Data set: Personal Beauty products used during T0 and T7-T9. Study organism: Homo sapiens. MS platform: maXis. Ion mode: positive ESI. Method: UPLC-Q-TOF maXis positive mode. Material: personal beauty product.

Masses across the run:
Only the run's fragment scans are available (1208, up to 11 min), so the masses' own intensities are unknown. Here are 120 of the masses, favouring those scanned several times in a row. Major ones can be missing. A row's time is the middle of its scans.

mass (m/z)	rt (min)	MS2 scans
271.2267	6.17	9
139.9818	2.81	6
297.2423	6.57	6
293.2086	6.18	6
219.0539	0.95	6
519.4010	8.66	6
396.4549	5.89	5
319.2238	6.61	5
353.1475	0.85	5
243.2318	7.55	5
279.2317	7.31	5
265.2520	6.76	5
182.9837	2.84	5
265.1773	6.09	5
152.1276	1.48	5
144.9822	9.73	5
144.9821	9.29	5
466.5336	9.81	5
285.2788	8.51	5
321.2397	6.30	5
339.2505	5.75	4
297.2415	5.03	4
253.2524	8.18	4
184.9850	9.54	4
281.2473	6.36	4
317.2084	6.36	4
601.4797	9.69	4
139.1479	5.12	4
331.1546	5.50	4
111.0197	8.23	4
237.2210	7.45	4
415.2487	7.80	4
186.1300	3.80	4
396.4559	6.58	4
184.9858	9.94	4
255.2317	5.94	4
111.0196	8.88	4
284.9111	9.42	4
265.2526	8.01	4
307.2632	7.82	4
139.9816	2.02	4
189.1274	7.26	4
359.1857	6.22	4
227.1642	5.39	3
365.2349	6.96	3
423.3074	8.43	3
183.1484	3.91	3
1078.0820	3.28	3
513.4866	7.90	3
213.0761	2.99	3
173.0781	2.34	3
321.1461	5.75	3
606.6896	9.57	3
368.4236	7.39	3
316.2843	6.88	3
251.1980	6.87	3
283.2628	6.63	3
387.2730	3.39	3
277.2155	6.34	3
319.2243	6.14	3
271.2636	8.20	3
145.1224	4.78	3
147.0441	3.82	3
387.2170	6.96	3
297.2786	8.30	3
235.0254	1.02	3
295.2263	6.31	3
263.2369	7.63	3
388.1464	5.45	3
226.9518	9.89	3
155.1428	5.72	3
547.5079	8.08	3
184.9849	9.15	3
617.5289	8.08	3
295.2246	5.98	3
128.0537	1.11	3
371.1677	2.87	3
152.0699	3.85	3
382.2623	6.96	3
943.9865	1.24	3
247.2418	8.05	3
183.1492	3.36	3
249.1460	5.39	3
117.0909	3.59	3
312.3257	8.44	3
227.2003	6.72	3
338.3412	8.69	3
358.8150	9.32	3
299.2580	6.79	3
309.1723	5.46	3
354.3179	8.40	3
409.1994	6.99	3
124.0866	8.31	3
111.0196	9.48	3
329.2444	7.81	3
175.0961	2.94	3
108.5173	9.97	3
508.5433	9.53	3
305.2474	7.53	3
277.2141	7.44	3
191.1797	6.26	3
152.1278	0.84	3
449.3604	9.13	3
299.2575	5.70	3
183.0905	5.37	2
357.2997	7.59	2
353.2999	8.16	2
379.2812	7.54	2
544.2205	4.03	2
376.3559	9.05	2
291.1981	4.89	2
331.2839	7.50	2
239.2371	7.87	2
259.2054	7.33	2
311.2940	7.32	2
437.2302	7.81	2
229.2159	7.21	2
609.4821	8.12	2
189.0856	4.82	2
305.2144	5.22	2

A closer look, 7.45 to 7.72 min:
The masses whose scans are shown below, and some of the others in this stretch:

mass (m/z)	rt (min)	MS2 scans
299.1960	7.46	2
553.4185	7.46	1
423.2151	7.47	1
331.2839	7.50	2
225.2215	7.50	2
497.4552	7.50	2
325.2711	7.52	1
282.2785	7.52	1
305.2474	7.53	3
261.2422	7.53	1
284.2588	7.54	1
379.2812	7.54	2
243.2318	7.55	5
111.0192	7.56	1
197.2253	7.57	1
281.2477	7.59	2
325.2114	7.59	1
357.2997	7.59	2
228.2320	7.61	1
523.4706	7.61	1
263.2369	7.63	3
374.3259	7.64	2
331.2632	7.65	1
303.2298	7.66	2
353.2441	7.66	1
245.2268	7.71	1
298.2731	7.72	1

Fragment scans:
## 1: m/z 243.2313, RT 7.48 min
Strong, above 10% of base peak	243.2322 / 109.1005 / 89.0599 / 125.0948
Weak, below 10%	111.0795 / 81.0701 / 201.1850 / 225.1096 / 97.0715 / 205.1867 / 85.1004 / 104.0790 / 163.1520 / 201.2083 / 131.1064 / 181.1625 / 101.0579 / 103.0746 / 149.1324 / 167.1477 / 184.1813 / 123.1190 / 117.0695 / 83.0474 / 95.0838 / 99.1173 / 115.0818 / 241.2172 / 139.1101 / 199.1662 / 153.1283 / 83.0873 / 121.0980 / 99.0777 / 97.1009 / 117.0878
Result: The ion is C15H31O2+.

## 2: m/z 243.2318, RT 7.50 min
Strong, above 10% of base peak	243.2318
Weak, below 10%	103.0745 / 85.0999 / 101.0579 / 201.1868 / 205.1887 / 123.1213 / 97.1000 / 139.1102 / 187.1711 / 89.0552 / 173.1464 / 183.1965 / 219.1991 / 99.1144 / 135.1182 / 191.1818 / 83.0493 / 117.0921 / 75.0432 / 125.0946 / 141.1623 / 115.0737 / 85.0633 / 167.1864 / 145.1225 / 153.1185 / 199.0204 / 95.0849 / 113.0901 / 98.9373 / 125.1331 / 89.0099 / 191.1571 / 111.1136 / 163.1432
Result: The ion is C15H31O2+.

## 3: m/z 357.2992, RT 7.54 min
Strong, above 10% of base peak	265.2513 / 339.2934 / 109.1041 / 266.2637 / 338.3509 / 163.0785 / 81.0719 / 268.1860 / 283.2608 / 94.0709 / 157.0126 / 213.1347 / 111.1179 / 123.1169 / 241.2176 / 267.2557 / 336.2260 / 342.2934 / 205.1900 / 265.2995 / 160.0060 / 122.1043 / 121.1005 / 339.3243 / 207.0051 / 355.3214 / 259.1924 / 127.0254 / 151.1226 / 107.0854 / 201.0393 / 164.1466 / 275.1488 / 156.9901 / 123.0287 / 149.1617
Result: Tentative composition C21H41O4+. Some main peaks are unassigned, so the spectrum may be mixed.

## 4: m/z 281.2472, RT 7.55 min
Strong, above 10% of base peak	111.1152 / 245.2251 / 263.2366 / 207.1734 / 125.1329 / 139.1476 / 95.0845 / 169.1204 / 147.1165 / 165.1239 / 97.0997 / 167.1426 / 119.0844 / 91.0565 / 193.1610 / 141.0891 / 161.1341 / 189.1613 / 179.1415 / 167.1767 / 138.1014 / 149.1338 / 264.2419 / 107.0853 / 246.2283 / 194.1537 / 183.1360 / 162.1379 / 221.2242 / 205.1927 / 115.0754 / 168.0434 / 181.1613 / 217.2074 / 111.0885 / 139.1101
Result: The ion is C18H33O2+. Some main peaks are unassigned, so the spectrum may be mixed.

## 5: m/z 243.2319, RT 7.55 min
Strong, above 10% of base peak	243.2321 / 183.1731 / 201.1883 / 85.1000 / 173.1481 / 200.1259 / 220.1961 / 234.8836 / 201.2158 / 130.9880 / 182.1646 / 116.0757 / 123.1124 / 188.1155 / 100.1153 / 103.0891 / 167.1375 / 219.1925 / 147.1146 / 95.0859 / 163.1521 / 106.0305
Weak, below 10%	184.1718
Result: Tentative composition C15H31O2+. Some main peaks are unassigned, so the spectrum may be mixed.

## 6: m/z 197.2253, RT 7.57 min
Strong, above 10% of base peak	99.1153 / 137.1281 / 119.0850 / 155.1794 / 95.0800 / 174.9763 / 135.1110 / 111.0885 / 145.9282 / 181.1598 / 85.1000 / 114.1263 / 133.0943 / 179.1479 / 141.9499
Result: The ion is C14H29+. This scan alone may not settle the call. Some main peaks are unassigned, so the spectrum may be mixed.

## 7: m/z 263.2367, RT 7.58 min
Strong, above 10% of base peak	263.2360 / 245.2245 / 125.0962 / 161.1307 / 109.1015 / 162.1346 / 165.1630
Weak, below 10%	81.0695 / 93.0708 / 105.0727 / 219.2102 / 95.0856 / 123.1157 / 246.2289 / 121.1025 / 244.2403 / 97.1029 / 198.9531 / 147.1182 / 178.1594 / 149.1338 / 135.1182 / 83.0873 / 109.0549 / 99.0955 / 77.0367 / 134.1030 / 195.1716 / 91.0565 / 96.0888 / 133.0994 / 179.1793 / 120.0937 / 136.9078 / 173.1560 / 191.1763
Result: The ion is C18H31O+.

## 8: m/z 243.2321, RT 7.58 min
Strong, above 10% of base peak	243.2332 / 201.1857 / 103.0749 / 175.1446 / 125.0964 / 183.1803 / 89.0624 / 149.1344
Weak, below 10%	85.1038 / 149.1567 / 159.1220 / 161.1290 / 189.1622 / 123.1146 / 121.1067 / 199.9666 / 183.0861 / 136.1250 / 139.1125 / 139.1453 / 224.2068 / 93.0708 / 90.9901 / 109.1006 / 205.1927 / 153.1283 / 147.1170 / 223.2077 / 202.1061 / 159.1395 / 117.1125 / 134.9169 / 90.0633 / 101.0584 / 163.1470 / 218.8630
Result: Tentative composition C15H31O2+.

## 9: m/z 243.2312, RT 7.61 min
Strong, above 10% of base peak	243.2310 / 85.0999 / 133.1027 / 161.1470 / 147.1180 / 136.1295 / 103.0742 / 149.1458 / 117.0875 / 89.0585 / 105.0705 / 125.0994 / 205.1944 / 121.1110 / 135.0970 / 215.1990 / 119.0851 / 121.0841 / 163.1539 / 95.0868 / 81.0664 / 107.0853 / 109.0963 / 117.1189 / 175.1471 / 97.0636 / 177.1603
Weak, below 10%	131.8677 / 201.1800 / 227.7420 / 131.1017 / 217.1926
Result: Tentative composition C15H31O2+.

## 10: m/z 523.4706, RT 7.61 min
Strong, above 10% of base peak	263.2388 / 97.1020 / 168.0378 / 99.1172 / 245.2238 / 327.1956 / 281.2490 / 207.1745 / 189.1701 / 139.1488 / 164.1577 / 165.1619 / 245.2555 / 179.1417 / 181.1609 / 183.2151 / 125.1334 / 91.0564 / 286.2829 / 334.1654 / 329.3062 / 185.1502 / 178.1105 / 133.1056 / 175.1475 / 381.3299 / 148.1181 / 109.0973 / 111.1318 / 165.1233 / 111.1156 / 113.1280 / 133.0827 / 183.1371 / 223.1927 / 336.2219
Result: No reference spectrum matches. Formula: undetermined. Fragments with one fitting formula: 139.1488 C10H19+, 125.1334 C9H17+, 111.1156 C8H15+, 99.1172 C7H15+, 97.1020 C7H13+.

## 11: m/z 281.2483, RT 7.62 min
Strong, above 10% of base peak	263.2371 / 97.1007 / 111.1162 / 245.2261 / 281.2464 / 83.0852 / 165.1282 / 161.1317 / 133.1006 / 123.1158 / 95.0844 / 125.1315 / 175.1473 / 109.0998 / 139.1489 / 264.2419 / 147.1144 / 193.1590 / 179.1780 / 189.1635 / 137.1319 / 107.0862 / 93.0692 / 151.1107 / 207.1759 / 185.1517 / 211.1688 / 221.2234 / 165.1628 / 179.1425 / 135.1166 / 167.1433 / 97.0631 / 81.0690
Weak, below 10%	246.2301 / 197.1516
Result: C18H33O2+; most likely C18H32O2 as [M+H]+. No structure assigned. Likely class: Fatty Acyls.
Assigned peaks: 81.0690 C6H9+; 83.0852 C6H11+; 93.0692 C7H9+; 95.0844 C7H11+; 97.1007 C7H13+; 107.0862 C8H11+; 109.0998 C8H13+; 111.1162 C8H15+; 123.1158 C9H15+; 125.1315 C9H17+; 133.1006 C10H13+; 135.1166 C10H15+; 137.1319 C10H17+; 139.1489 C10H19+; 151.1107 C10H15O+; 165.1282 C11H17O+; 165.1628 C12H21+; 167.1433 C11H19O+; 179.1425 C12H19O+; 179.1780 C13H23+; 193.1590 C13H21O+; 207.1759 C14H23O+; 211.1688 C13H23O2+; 245.2261 C18H29+; 263.2371 C18H31O+; 281.2464 C18H33O2+ precursor

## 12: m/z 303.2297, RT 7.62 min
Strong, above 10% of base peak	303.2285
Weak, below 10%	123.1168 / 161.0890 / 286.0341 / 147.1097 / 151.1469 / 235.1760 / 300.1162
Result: Appears at about the same time as scan 11, and together they fit one molecule, C18H32O2, as [M+H]+ there and [M+Na]+ here. So this ion is probably C18H32NaO2+.

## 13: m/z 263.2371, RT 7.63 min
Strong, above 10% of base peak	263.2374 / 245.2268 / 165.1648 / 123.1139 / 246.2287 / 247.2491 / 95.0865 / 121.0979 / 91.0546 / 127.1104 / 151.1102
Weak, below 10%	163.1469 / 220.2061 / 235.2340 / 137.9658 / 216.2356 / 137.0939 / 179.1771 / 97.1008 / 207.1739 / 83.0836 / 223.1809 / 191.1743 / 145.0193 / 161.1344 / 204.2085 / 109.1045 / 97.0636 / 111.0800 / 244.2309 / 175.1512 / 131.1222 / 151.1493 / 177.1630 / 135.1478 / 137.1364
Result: Comes out with scan 11, and the two masses fit one molecule, C18H32O2, as [M+H]+ there and [M+H-H2O]+ here. That would make the ion C18H31O+.

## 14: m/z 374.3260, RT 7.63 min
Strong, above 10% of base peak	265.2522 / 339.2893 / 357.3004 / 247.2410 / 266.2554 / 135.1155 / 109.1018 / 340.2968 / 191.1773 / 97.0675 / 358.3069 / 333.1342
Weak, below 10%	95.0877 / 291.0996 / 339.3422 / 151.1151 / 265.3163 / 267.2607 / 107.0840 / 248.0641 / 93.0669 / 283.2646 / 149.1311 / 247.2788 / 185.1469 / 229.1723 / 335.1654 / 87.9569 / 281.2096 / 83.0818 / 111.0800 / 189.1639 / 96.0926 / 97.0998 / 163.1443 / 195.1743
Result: Probably MG 18:1, C21H40O4, as [M+NH4]+.
Assigned peaks: 97.0998 C7H13+; 107.0840 C8H11+; 109.1018 C8H13+; 111.0800 C7H11O+; 135.1155 C10H15+; 149.1311 C11H17+; 189.1639 C14H21+; 195.1743 C13H23O+; 247.2410 C18H31+; 265.2522 C18H33O+; 283.2646 C18H35O2+; 339.2893 C21H39O3+; 357.3004 C21H41O4+

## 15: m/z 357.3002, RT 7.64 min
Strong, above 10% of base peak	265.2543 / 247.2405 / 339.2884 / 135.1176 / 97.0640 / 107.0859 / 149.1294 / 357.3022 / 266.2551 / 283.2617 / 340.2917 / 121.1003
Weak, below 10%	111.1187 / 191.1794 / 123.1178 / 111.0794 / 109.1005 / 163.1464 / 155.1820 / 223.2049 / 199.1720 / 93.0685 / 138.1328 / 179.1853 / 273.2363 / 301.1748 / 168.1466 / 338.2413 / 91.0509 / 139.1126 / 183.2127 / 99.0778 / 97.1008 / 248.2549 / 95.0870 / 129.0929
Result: Appears at about the same time as scan 14, and together they fit one molecule, C21H40O4, as [M+NH4]+ there and [M+H]+ here. [M+H]+ of C21H40O4. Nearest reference: MG 18:1; the fit is partial. The chain is known only by its carbons and double bonds. Belongs to monoacylglycerol.
Assigned peaks: 93.0685 C7H9+; 97.0640 C6H9O+; 97.1008 C7H13+; 107.0859 C8H11+; 109.1005 C8H13+; 111.0794 C7H11O+; 121.1003 C9H13+; 123.1178 C9H15+; 135.1176 C10H15+; 139.1126 C9H15O+; 191.1794 C14H23+; 247.2405 C18H31+; 265.2543 C18H33O+; 283.2617 C18H35O2+; 339.2884 C21H39O3+; 357.3022 C21H41O4+ precursor

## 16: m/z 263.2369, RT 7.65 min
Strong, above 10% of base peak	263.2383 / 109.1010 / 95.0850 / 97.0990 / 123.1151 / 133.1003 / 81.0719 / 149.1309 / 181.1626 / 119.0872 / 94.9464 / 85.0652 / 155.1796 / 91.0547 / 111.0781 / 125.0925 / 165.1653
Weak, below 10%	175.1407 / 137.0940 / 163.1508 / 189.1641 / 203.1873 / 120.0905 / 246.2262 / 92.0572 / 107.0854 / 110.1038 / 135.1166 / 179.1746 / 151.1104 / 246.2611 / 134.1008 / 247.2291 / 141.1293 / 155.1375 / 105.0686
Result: Appears at about the same time as scan 11, and the two masses fit one molecule, C18H32O2, as [M+H]+ there and [M+H-H2O]+ here. So this ion is probably C18H31O+.

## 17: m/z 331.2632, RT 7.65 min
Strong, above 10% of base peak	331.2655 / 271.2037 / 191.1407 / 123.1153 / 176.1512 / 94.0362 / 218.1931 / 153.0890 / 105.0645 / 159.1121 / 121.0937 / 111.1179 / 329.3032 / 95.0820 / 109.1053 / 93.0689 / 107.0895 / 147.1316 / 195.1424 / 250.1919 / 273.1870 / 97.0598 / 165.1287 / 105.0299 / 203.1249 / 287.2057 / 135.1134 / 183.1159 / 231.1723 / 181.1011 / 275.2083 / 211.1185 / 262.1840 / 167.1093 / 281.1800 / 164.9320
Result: Tentative composition C22H35O2+. Some main peaks are unassigned, so the spectrum may be mixed.

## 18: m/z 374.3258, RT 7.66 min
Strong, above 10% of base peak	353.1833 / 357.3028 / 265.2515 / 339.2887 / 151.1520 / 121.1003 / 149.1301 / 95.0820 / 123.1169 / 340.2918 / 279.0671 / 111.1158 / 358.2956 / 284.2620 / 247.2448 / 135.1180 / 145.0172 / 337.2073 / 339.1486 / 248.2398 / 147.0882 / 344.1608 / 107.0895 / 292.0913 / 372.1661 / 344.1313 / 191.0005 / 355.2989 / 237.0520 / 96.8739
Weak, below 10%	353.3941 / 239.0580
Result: Tentative composition C21H44NO4+. Some main peaks are unassigned, so the spectrum may be mixed.

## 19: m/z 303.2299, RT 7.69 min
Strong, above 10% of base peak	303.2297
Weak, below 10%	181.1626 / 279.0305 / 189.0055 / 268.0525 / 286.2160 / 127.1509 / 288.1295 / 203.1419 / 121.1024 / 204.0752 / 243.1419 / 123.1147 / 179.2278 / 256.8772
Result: Elutes with scan 11, and together they fit one molecule, C18H32O2, as [M+H]+ there and [M+Na]+ here. That would make the ion C18H32NaO2+.

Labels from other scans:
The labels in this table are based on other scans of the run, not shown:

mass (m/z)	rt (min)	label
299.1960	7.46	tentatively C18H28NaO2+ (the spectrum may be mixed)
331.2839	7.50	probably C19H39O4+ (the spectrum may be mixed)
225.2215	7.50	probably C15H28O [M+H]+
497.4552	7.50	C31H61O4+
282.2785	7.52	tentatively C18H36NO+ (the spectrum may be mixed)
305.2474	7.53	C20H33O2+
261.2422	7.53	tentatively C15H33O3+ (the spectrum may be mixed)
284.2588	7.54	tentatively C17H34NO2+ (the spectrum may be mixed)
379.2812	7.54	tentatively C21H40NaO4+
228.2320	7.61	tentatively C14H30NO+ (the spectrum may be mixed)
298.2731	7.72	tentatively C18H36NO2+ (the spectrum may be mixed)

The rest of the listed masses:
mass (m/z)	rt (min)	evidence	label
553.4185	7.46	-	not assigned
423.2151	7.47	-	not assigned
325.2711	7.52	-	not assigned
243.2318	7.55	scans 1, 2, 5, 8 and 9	probably C15H31O2+
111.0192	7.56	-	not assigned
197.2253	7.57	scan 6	probably C14H29+ (the spectrum may be mixed)
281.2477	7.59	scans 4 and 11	probably C18H32O2 [M+H]+
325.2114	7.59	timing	probably [M+2Na-H]+ of the molecule that gives 281.2477 (C18H32O2)
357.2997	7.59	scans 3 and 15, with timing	probably [M+H]+ of the molecule that gives 374.3259 (likely MG 18:1)
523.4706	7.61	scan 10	not assigned
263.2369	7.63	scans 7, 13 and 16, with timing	probably [M+H-H2O]+ of the molecule that gives 281.2477 (C18H32O2)
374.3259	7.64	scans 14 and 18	likely MG 18:1, C21H40O4 [M+NH4]+
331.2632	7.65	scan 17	tentatively C22H35O2+ (the spectrum may be mixed)
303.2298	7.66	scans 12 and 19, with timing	probably [M+Na]+ of the molecule that gives 281.2477 (C18H32O2)
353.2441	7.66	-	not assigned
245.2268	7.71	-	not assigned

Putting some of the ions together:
- At 7.59 min, 4 masses probably come from one molecule, C18H32O2: 281.2477 [M+H]+, 303.2298 [M+Na]+, 263.2369 [M+H-H2O]+ and 325.2114 [M+2Na-H]+.
- At 7.64 min, 2 masses probably come from one molecule, likely MG 18:1 (C21H40O4): 374.3259 [M+NH4]+ and 357.2997 [M+H]+.